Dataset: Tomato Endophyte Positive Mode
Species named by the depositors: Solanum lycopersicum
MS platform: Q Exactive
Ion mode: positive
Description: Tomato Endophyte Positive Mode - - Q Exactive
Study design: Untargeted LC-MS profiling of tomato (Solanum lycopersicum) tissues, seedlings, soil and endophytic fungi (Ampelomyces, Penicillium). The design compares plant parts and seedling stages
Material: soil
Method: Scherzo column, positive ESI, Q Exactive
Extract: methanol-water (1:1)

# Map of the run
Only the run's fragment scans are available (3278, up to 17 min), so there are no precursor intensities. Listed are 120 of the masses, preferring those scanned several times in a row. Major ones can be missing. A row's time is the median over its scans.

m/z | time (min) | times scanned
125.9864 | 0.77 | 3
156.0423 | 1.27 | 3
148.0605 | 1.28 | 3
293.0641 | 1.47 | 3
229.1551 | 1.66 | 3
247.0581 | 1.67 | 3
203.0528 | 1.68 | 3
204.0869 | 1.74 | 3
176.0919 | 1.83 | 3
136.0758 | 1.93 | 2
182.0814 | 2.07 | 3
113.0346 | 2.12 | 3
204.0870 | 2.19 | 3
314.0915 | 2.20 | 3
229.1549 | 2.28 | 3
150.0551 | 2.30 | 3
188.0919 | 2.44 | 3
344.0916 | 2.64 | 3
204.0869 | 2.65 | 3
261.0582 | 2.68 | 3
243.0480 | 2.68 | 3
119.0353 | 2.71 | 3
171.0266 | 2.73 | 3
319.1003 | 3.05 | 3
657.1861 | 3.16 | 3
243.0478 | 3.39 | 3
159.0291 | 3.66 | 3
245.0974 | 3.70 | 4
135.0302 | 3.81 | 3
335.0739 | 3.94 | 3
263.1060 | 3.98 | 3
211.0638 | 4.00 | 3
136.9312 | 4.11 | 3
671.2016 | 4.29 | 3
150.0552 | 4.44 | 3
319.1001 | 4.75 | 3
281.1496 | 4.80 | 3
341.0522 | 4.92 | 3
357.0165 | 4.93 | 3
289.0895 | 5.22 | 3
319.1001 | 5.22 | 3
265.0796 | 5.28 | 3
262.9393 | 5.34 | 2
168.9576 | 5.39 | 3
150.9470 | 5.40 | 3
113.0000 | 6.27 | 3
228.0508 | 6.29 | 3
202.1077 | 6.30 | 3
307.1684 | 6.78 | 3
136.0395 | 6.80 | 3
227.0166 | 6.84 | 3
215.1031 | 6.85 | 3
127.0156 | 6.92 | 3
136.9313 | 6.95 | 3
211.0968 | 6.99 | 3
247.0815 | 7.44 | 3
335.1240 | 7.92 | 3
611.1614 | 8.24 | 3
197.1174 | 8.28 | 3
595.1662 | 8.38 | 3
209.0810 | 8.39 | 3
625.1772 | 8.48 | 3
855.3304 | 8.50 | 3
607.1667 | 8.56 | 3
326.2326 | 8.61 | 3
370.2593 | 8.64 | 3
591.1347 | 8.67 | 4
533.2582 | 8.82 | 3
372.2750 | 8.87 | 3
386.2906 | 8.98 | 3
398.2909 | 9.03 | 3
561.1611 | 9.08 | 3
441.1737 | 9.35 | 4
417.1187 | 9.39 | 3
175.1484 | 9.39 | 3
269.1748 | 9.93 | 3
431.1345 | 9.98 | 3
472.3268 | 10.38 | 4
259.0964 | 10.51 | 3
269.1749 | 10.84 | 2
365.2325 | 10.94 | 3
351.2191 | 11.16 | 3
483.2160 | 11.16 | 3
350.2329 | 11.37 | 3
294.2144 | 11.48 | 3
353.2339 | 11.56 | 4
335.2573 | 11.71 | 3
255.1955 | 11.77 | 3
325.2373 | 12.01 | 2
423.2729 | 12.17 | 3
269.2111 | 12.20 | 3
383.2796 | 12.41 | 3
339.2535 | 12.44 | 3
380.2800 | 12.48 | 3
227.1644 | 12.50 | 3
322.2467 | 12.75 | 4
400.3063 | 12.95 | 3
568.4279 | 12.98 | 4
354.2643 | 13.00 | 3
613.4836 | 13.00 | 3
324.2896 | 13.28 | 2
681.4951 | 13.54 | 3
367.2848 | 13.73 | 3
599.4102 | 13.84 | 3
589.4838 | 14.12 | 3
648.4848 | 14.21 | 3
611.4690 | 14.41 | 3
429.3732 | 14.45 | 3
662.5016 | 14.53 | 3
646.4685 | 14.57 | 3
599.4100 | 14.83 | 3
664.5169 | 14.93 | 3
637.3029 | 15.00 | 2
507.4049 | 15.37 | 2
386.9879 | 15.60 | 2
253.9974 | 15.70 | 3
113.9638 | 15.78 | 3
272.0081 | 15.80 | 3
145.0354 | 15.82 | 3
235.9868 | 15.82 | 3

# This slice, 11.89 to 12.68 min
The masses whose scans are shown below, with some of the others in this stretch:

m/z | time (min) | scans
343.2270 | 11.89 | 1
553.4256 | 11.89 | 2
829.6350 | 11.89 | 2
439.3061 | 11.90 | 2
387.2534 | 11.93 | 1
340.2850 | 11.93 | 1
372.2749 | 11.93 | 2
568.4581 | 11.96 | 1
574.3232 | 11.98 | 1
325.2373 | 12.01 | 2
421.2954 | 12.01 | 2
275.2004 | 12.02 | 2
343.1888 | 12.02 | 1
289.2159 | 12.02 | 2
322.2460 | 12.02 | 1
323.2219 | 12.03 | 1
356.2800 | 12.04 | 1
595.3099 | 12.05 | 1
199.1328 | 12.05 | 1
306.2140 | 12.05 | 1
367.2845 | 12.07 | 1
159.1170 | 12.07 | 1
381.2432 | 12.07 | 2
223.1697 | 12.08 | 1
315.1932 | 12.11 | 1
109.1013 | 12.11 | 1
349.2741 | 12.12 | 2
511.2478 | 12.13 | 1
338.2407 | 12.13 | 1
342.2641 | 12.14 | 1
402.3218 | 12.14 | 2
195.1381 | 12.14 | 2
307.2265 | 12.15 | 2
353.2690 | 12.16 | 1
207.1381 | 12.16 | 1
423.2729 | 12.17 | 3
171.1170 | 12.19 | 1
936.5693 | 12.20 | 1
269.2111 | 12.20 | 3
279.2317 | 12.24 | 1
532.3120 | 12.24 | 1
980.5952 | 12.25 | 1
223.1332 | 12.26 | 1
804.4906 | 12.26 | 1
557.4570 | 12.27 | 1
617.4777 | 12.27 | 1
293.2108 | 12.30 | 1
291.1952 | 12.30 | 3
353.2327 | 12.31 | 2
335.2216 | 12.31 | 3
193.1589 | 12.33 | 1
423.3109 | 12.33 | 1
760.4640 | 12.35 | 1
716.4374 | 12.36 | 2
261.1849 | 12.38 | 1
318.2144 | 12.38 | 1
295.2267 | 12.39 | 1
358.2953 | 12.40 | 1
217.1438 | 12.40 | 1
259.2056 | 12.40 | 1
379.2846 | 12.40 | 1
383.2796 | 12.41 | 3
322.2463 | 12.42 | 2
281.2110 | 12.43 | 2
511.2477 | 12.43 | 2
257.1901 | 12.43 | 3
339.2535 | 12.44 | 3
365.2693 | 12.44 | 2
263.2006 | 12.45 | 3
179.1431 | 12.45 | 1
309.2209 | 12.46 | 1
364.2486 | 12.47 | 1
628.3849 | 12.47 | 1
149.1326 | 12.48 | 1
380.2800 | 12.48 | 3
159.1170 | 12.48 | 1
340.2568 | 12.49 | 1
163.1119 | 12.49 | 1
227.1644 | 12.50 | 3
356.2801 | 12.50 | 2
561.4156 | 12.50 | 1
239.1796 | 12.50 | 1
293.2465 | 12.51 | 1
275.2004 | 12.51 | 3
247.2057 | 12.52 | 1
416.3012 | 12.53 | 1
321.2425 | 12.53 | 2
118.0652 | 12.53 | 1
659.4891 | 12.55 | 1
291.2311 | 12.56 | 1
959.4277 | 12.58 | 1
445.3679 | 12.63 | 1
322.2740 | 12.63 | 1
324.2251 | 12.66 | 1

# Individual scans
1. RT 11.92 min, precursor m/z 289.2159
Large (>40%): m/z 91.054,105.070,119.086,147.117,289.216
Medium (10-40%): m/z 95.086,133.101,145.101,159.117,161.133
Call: Composition C19H29O2+; not identified further. Estimated probability 1.00.
Fragment ions:
  91.054 C7H7+
  95.086 C7H11+
  105.070 C8H9+
  119.086 C9H11+
  133.101 C10H13+
  145.101 C11H13+
  147.117 C11H15+
  159.117 C12H15+
  161.133 C12H17+
  289.216 C19H29O2+ precursor

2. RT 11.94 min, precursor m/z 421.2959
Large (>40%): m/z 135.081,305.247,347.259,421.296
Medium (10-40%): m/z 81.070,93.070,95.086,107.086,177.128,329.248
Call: Best ion formula, uncertain: C25H41O5+. Estimated probability 0.77.
Fragment ions:
  81.070 C6H9+
  93.070 C7H9+
  95.086 C7H11+
  107.086 C8H11+
  135.081 C9H11O+
  177.128 C12H17O+
  305.247 C20H33O2+
  329.248 C22H33O2+
  347.259 C22H35O3+
  421.296 C25H41O5+ precursor

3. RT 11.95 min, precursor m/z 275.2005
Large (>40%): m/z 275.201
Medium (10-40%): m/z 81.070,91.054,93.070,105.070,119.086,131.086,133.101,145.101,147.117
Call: Composition C18H27O2+; not identified further. Estimated probability 1.00. Likely class: Fatty Acyls.
Fragment ions:
  81.070 C6H9+
  91.054 C7H7+
  93.070 C7H9+
  105.070 C8H9+
  119.086 C9H11+
  131.086 C10H11+
  133.101 C10H13+
  145.101 C11H13+
  147.117 C11H15+
  275.201 C18H27O2+ precursor

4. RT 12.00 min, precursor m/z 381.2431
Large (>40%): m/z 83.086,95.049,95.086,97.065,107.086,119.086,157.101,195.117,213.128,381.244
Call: Composition C25H33O3+; not identified further. Estimated probability 0.98.
Fragment ions:
  83.086 C6H11+
  95.049 C6H7O+
  95.086 C7H11+
  97.065 C6H9O+
  107.086 C8H11+
  119.086 C9H11+
  157.101 C12H13+
  195.117 C15H15+
  213.128 C15H17O+
  381.244 C25H33O3+ precursor

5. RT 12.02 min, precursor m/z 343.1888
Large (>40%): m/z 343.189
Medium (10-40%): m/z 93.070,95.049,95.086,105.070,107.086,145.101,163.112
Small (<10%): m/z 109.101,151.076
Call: Composition C19H28NaO4+; not identified further. This ion alone may not settle the call. Estimated probability 0.97.
Fragment ions:
  93.070 C7H9+
  95.049 C6H7O+
  95.086 C7H11+
  105.070 C8H9+
  107.086 C8H11+
  109.101 C8H13+
  145.101 C11H13+
  151.076 C9H11O2+
  163.112 C11H15O+
  343.189 C19H28NaO4+ precursor

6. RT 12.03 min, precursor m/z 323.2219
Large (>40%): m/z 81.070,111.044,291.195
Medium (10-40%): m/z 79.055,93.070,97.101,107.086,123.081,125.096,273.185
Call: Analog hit: FA 18:3;O2 | [M+H-H2O]+ | delta +30.0106 | +CH2O. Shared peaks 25, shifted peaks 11. That gives C19H31O4+. The formula is firmer than the structure.
Fragment ions:
  79.055 C6H7+
  81.070 C6H9+
  93.070 C7H9+
  97.101 C7H13+
  107.086 C8H11+
  111.044 C6H7O2+
  123.081 C8H11O+
  125.096 C8H13O+

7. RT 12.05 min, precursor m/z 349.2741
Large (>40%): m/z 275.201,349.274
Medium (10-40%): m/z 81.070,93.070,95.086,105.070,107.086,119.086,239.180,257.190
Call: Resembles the [M+H-2H2O]+ spectrum of FA 18:2;O3 (m/z 293.2111); the precursor differs by +C4H8. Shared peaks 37, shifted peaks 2. Ion formula C22H37O3+. Suggests C4H8 more (longer chain). The formula is firmer than the structure.
Fragment ions:
  81.070 C6H9+
  93.070 C7H9+
  95.086 C7H11+
  105.070 C8H9+
  107.086 C8H11+
  119.086 C9H11+
  275.201 C18H27O2+
  349.274 C22H37O3+ precursor

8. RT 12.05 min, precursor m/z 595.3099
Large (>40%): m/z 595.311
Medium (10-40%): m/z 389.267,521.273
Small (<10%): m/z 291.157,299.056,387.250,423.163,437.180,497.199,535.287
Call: Ion C29H48NaO11+, likely [M+Na]+ of C29H48O11; structure open. Estimated probability 0.86.
Fragment ions:
  291.157 C15H24NaO4+
  299.056 C16H11O6+
  387.250 C22H36NaO4+
  389.267 C22H38NaO4+
  423.163 C19H28NaO9+
  437.180 C20H30NaO9+
  497.199 C22H34NaO11+
  535.287 C27H44NaO9+
  595.311 C29H48NaO11+ precursor

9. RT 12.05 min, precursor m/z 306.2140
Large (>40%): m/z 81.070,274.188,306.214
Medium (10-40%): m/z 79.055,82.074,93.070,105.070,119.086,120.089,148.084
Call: Precursor loses CH4O to 274.188. Small ions: 105.070 C8H9+, 93.070 C7H9+, 81.070 C6H9+, 79.055 C6H7+. No confident formula. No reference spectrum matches.

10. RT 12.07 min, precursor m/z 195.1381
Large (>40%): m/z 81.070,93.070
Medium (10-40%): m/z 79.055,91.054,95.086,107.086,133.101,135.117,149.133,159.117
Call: Composition C12H19O2+; not identified further. Possibly formed in the source. Estimated probability 1.00.
Fragment ions:
  79.055 C6H7+
  81.070 C6H9+
  91.054 C7H7+
  93.070 C7H9+
  95.086 C7H11+
  107.086 C8H11+
  133.101 C10H13+
  135.117 C10H15+
  149.133 C11H17+
  159.117 C12H15+

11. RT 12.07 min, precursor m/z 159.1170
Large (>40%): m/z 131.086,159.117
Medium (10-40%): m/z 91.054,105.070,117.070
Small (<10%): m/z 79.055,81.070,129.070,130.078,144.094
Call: Composition C12H15+; not identified further. Estimated probability 1.00.
Fragment ions:
  79.055 C6H7+
  81.070 C6H9+
  91.054 C7H7+
  105.070 C8H9+
  117.070 C9H9+
  129.070 C10H9+
  131.086 C10H11+
  159.117 C12H15+ precursor

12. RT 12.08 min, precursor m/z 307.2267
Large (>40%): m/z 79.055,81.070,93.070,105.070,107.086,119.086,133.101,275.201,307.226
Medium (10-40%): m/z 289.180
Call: Composition C19H31O3+; not identified further. Estimated probability 1.00.
Fragment ions:
  79.055 C6H7+
  81.070 C6H9+
  93.070 C7H9+
  105.070 C8H9+
  107.086 C8H11+
  119.086 C9H11+
  133.101 C10H13+
  275.201 C18H27O2+
  307.226 C19H31O3+ precursor

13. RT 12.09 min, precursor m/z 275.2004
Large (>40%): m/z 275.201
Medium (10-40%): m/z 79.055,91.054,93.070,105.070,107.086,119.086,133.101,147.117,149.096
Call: Composition C18H27O2+; not identified further. Estimated probability 1.00. Likely class: Fatty Acyls.
Fragment ions:
  79.055 C6H7+
  91.054 C7H7+
  93.070 C7H9+
  105.070 C8H9+
  107.086 C8H11+
  119.086 C9H11+
  133.101 C10H13+
  147.117 C11H15+
  149.096 C10H13O+
  275.201 C18H27O2+ precursor

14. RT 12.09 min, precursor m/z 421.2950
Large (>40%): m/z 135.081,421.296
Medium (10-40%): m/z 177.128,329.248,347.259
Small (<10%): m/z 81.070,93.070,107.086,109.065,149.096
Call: Composition C25H41O5+; not identified further. Estimated probability 0.92.
Fragment ions:
  81.070 C6H9+
  93.070 C7H9+
  107.086 C8H11+
  109.065 C7H9O+
  135.081 C9H11O+
  149.096 C10H13O+
  177.128 C12H17O+
  329.248 C22H33O2+
  347.259 C22H35O3+
  421.296 C25H41O5+ precursor

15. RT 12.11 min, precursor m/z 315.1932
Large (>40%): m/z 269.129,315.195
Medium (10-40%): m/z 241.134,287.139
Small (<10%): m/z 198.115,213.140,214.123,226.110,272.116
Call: Reads as calcium adduct ion (CaC12H32N2O3Na+). Estimated probability 0.57.

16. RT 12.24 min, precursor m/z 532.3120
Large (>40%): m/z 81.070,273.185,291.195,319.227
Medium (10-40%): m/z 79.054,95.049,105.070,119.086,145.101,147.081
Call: Best ion formula, uncertain: C26H46NO10+. Estimated probability 0.63.
Fragment ions:
  79.054 C6H7+
  81.070 C6H9+
  95.049 C6H7O+
  105.070 C8H9+
  119.086 C9H11+
  145.101 C11H13+
  147.081 C10H11O+
  273.185 C18H25O2+
  291.195 C18H27O3+
  319.227 C20H31O3+

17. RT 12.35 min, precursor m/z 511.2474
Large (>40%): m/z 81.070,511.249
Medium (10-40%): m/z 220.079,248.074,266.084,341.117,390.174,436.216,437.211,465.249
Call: Ion C25H39N2O7S+, likely [M+H]+ of C25H38N2O7S; structure open. Estimated probability 0.71.
Fragment ions:
  81.070 C6H9+
  220.079 C12H14NOS+
  248.074 C13H14NO2S+
  341.117 C15H21N2O5S+
  390.174 C21H28NO4S+
  436.216 C23H34NO5S+
  437.211 C22H33N2O5S+
  511.249 C25H39N2O7S+ precursor

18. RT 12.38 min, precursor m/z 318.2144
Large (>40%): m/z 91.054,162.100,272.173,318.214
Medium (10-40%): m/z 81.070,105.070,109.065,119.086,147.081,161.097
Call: Best ion formula, uncertain: C20H29O3+. What was isolated is the M+1 isotope of that ion. Estimated probability 0.85.

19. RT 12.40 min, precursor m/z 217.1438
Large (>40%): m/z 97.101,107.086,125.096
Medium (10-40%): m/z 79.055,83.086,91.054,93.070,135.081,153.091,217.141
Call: Composition C11H21O4+; not identified further. Estimated probability 1.00.
Fragment ions:
  79.055 C6H7+
  83.086 C6H11+
  91.054 C7H7+
  93.070 C7H9+
  97.101 C7H13+
  107.086 C8H11+
  125.096 C8H13O+
  135.081 C9H11O+
  153.091 C9H13O2+

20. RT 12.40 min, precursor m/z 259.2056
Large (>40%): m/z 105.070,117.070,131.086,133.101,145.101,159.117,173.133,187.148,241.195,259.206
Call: Composition C18H27O+; not identified further. Estimated probability 1.00.
Fragment ions:
  105.070 C8H9+
  117.070 C9H9+
  131.086 C10H11+
  133.101 C10H13+
  145.101 C11H13+
  159.117 C12H15+
  173.133 C13H17+
  187.148 C14H19+
  241.195 C18H25+
  259.206 C18H27O+ precursor

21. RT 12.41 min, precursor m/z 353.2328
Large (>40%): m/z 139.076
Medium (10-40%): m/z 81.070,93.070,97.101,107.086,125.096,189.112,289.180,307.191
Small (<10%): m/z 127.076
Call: Composition C20H33O5+; not identified further. Estimated probability 0.99.
Fragment ions:
  81.070 C6H9+
  93.070 C7H9+
  97.101 C7H13+
  107.086 C8H11+
  125.096 C8H13O+
  127.076 C7H11O2+
  139.076 C8H11O2+
  189.112 C9H17O4+
  289.180 C18H25O3+
  307.191 C18H27O4+

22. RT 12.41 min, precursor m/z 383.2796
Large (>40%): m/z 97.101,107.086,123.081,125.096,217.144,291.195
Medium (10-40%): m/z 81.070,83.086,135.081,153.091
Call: Composition C22H39O5+; not identified further. Estimated probability 0.93.
Fragment ions:
  81.070 C6H9+
  83.086 C6H11+
  97.101 C7H13+
  107.086 C8H11+
  123.081 C8H11O+
  125.096 C8H13O+
  135.081 C9H11O+
  153.091 C9H13O2+
  217.144 C11H21O4+

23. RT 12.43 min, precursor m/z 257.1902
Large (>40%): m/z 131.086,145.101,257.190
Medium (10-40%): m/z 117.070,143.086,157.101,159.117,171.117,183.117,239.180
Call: Composition C18H25O+; not identified further. Estimated probability 1.00.
Fragment ions:
  117.070 C9H9+
  131.086 C10H11+
  143.086 C11H11+
  145.101 C11H13+
  157.101 C12H13+
  159.117 C12H15+
  171.117 C13H15+
  183.117 C14H15+
  239.180 C18H23+
  257.190 C18H25O+ precursor

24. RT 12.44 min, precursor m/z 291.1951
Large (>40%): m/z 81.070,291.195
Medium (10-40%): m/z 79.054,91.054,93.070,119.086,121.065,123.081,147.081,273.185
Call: Level 3: related to the [M+H]+ ion of 8-[3-oxo-2-[(E)-pent-2-enyl]cyclopenten-1-yl]octanoic acid, CCC=CCC1=C(CCCCCCCC(=O)O)CCC1=O, with -H2 (-2.0157 Da). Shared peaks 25, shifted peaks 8. That gives C18H26O3 ([M+H]+). Suggests two fewer hydrogens (one more ring or double bond). Treat the relationship as a lead only.
Fragment ions:
  79.054 C6H7+
  81.070 C6H9+
  91.054 C7H7+
  93.070 C7H9+
  119.086 C9H11+
  121.065 C8H9O+
  123.081 C8H11O+
  147.081 C10H11O+
  273.185 C18H25O2+
  291.195 C18H27O3+ precursor

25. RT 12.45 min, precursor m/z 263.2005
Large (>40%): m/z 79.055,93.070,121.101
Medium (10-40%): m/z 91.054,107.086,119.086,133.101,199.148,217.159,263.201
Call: Composition C17H27O2+; not identified further. Estimated probability 1.00.
Fragment ions:
  79.055 C6H7+
  91.054 C7H7+
  93.070 C7H9+
  107.086 C8H11+
  119.086 C9H11+
  121.101 C9H13+
  133.101 C10H13+
  199.148 C15H19+
  217.159 C15H21O+
  263.201 C17H27O2+ precursor

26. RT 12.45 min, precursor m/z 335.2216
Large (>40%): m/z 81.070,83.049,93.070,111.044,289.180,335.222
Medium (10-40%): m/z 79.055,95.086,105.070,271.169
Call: Composition C20H31O4+; not identified further. Estimated probability 1.00.
Fragment ions:
  79.055 C6H7+
  81.070 C6H9+
  83.049 C5H7O+
  93.070 C7H9+
  95.086 C7H11+
  105.070 C8H9+
  111.044 C6H7O2+
  271.169 C18H23O2+
  289.180 C18H25O3+
  335.222 C20H31O4+ precursor

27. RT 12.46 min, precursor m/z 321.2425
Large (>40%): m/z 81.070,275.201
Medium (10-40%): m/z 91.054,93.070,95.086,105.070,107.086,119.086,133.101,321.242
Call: Composition C20H33O3+; not identified further. Estimated probability 1.00.
Fragment ions:
  81.070 C6H9+
  91.054 C7H7+
  93.070 C7H9+
  95.086 C7H11+
  105.070 C8H9+
  107.086 C8H11+
  119.086 C9H11+
  133.101 C10H13+
  275.201 C18H27O2+
  321.242 C20H33O3+ precursor

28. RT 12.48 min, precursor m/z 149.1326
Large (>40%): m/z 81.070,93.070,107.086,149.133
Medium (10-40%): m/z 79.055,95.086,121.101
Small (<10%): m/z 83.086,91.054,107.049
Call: Composition C11H17+; not identified further. Estimated probability 1.00.
Fragment ions:
  79.055 C6H7+
  81.070 C6H9+
  83.086 C6H11+
  91.054 C7H7+
  93.070 C7H9+
  95.086 C7H11+
  107.086 C8H11+
  121.101 C9H13+
  149.133 C11H17+ precursor

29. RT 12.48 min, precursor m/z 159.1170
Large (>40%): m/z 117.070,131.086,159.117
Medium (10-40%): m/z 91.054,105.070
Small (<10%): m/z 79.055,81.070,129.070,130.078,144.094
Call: Composition C12H15+; not identified further. Estimated probability 1.00.
Fragment ions:
  79.055 C6H7+
  81.070 C6H9+
  91.054 C7H7+
  105.070 C8H9+
  117.070 C9H9+
  129.070 C10H9+
  131.086 C10H11+
  159.117 C12H15+ precursor

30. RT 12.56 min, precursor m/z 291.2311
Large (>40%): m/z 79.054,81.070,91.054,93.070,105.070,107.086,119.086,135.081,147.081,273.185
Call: Composition C19H31O2+; not identified further. Estimated probability 1.00.
Fragment ions:
  79.054 C6H7+
  81.070 C6H9+
  91.054 C7H7+
  93.070 C7H9+
  105.070 C8H9+
  107.086 C8H11+
  119.086 C9H11+
  135.081 C9H11O+
  147.081 C10H11O+

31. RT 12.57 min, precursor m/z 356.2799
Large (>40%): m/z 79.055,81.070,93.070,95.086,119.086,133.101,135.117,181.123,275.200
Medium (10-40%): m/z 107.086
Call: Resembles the [M+H]+ spectrum of rosiptor (C=C1CCC2C(CN)C(C3(C)CCC(O)CC3CO)CCC12C, m/z 322.2741); the precursor differs by +H2O2. (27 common, 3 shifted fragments) Formula C20H37NO4, [M+H]+. Treat the relationship as a lead only.
Fragment ions:
  79.055 C6H7+
  81.070 C6H9+
  93.070 C7H9+
  95.086 C7H11+
  107.086 C8H11+
  119.086 C9H11+
  133.101 C10H13+
  135.117 C10H15+
  181.123 C11H17O2+

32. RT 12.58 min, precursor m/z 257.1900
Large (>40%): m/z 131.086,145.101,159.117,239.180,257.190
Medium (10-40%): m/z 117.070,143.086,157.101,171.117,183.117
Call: Composition C18H25O+; not identified further. Estimated probability 1.00.
Fragment ions:
  117.070 C9H9+
  131.086 C10H11+
  143.086 C11H11+
  145.101 C11H13+
  157.101 C12H13+
  159.117 C12H15+
  171.117 C13H15+
  183.117 C14H15+
  239.180 C18H23+
  257.190 C18H25O+ precursor

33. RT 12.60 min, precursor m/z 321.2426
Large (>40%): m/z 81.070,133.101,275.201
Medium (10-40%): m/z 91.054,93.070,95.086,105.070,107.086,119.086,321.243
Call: Composition C20H33O3+; not identified further. Estimated probability 1.00.
Fragment ions:
  81.070 C6H9+
  91.054 C7H7+
  93.070 C7H9+
  95.086 C7H11+
  105.070 C8H9+
  107.086 C8H11+
  119.086 C9H11+
  133.101 C10H13+
  275.201 C18H27O2+
  321.243 C20H33O3+ precursor

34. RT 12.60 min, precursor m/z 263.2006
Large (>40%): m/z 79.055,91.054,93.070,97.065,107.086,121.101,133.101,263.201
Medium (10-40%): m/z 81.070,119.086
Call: Composition C17H27O2+; not identified further. Estimated probability 1.00.
Fragment ions:
  79.055 C6H7+
  81.070 C6H9+
  91.054 C7H7+
  93.070 C7H9+
  97.065 C6H9O+
  107.086 C8H11+
  119.086 C9H11+
  121.101 C9H13+
  133.101 C10H13+
  263.201 C17H27O2+ precursor

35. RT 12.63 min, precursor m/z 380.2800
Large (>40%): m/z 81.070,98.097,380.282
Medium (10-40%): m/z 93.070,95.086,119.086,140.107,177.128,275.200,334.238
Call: Composition C22H38NO4+; not identified further. Estimated probability 0.99.
Fragment ions:
  81.070 C6H9+
  93.070 C7H9+
  95.086 C7H11+
  98.097 C6H12N+
  119.086 C9H11+
  140.107 C8H14NO+
  177.128 C12H17O+
  275.200 C18H27O2+
  334.238 C20H32NO3+
  380.282 C22H38NO4+ precursor

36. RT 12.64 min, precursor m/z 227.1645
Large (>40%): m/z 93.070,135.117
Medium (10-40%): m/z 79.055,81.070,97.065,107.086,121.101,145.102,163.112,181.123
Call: Composition C13H23O3+; not identified further. Estimated probability 1.00.
Fragment ions:
  79.055 C6H7+
  81.070 C6H9+
  93.070 C7H9+
  97.065 C6H9O+
  107.086 C8H11+
  121.101 C9H13+
  135.117 C10H15+
  145.102 C11H13+
  163.112 C11H15O+
  181.123 C11H17O2+

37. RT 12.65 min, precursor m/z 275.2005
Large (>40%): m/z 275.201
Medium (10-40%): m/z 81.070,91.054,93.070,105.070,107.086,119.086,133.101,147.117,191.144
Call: Composition C18H27O2+; not identified further. Possibly formed in the source. Estimated probability 1.00.
Fragment ions:
  81.070 C6H9+
  91.054 C7H7+
  93.070 C7H9+
  105.070 C8H9+
  107.086 C8H11+
  119.086 C9H11+
  133.101 C10H13+
  147.117 C11H15+
  191.144 C13H19O+
  275.201 C18H27O2+ precursor

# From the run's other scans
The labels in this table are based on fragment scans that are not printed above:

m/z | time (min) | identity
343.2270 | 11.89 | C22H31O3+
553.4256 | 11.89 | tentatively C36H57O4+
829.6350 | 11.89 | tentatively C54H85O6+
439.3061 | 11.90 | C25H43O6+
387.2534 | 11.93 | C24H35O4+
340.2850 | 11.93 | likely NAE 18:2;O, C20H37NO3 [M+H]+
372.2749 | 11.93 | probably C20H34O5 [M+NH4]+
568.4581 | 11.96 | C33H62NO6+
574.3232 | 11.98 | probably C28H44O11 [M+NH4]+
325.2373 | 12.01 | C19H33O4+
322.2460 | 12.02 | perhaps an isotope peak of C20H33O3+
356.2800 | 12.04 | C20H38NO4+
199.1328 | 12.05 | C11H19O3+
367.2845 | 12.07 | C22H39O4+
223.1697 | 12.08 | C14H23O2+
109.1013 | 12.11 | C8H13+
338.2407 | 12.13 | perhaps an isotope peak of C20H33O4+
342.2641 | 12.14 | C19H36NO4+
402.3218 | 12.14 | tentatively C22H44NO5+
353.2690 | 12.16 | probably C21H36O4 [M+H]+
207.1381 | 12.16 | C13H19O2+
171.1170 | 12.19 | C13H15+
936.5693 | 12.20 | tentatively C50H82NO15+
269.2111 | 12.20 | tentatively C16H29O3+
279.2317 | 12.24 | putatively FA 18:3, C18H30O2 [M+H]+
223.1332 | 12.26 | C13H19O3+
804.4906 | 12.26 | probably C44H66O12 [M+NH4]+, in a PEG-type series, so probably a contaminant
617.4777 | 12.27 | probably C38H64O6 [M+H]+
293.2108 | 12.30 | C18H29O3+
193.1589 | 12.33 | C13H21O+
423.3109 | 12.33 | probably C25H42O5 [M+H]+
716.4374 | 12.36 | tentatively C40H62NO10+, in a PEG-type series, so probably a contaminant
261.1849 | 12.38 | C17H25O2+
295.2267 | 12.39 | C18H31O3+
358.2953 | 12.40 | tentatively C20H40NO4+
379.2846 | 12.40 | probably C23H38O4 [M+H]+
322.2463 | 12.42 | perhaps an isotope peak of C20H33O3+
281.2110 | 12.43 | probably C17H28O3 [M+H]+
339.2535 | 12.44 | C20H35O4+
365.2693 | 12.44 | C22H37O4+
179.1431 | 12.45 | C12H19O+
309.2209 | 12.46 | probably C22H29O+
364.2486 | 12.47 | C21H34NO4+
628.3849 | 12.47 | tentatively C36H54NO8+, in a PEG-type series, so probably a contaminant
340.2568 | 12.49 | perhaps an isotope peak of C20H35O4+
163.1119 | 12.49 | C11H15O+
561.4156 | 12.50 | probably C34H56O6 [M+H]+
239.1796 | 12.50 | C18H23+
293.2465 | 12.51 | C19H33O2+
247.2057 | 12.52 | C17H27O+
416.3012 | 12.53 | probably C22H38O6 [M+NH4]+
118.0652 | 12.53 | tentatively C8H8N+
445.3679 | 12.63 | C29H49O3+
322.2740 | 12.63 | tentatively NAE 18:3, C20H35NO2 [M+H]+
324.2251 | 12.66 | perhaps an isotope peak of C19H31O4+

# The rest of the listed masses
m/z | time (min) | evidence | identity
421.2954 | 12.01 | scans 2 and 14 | tentatively C25H41O5+
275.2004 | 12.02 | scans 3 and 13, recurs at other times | C18H27O2+ (perhaps background, or a peak's tail)
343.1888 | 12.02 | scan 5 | probably C19H28NaO4+
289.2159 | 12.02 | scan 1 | C19H29O2+
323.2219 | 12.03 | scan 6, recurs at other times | C19H31O4+ (perhaps background, or a peak's tail)
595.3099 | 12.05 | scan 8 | probably C29H48O11 [M+Na]+
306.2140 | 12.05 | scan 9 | unlabelled
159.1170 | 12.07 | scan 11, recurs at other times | C12H15+ (perhaps background, or a peak's tail)
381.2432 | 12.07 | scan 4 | C25H33O3+
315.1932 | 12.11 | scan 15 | probably a calcium adduct ion
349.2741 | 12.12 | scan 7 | C22H37O3+
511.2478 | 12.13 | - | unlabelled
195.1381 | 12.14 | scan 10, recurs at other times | C12H19O2+ (perhaps background, or a peak's tail)
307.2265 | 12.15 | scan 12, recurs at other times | C19H31O3+ (perhaps background, or a peak's tail)
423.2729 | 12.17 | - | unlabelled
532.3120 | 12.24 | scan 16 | tentatively C26H46NO10+
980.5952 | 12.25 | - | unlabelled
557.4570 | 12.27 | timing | probably [2M+H]+ of the molecule that gives 279.2317 (putatively FA 18:3)
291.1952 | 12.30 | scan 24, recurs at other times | probably C18H26O3 [M+H]+ (perhaps background, or a peak's tail)
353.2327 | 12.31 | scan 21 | C20H33O5+
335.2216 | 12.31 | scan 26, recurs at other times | C20H31O4+ (perhaps background, or a peak's tail)
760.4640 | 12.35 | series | probably a PEG-type polymer or detergent, in a series 44.026 Da apart in neutral mass
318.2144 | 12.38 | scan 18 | perhaps an isotope peak of C20H29O3+
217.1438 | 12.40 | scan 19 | C11H21O4+
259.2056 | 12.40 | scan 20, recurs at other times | C18H27O+ (perhaps background, or a peak's tail)
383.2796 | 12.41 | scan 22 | C22H39O5+
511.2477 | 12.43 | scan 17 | probably C25H38N2O7S [M+H]+
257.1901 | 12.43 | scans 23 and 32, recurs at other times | C18H25O+ (perhaps background, or a peak's tail)
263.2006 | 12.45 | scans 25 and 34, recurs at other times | C17H27O2+ (perhaps background, or a peak's tail)
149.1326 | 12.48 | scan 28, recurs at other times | C11H17+ (perhaps background, or a peak's tail)
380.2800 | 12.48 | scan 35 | C22H38NO4+
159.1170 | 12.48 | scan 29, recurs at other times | C12H15+ (perhaps background, or a peak's tail)
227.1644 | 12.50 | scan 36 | C13H23O3+
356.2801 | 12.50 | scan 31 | probably C20H37NO4 [M+H]+
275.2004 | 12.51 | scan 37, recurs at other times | C18H27O2+ (perhaps background, or a peak's tail)
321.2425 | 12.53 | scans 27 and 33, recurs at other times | C20H33O3+ (perhaps background, or a peak's tail)
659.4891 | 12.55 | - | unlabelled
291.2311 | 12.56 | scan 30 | C19H31O2+
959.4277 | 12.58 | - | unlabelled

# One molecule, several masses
- At 12.24 min, 2 masses probably come from one molecule, putatively FA 18:3 (C18H30O2): 279.2317 [M+H]+ and 557.4570 [2M+H]+.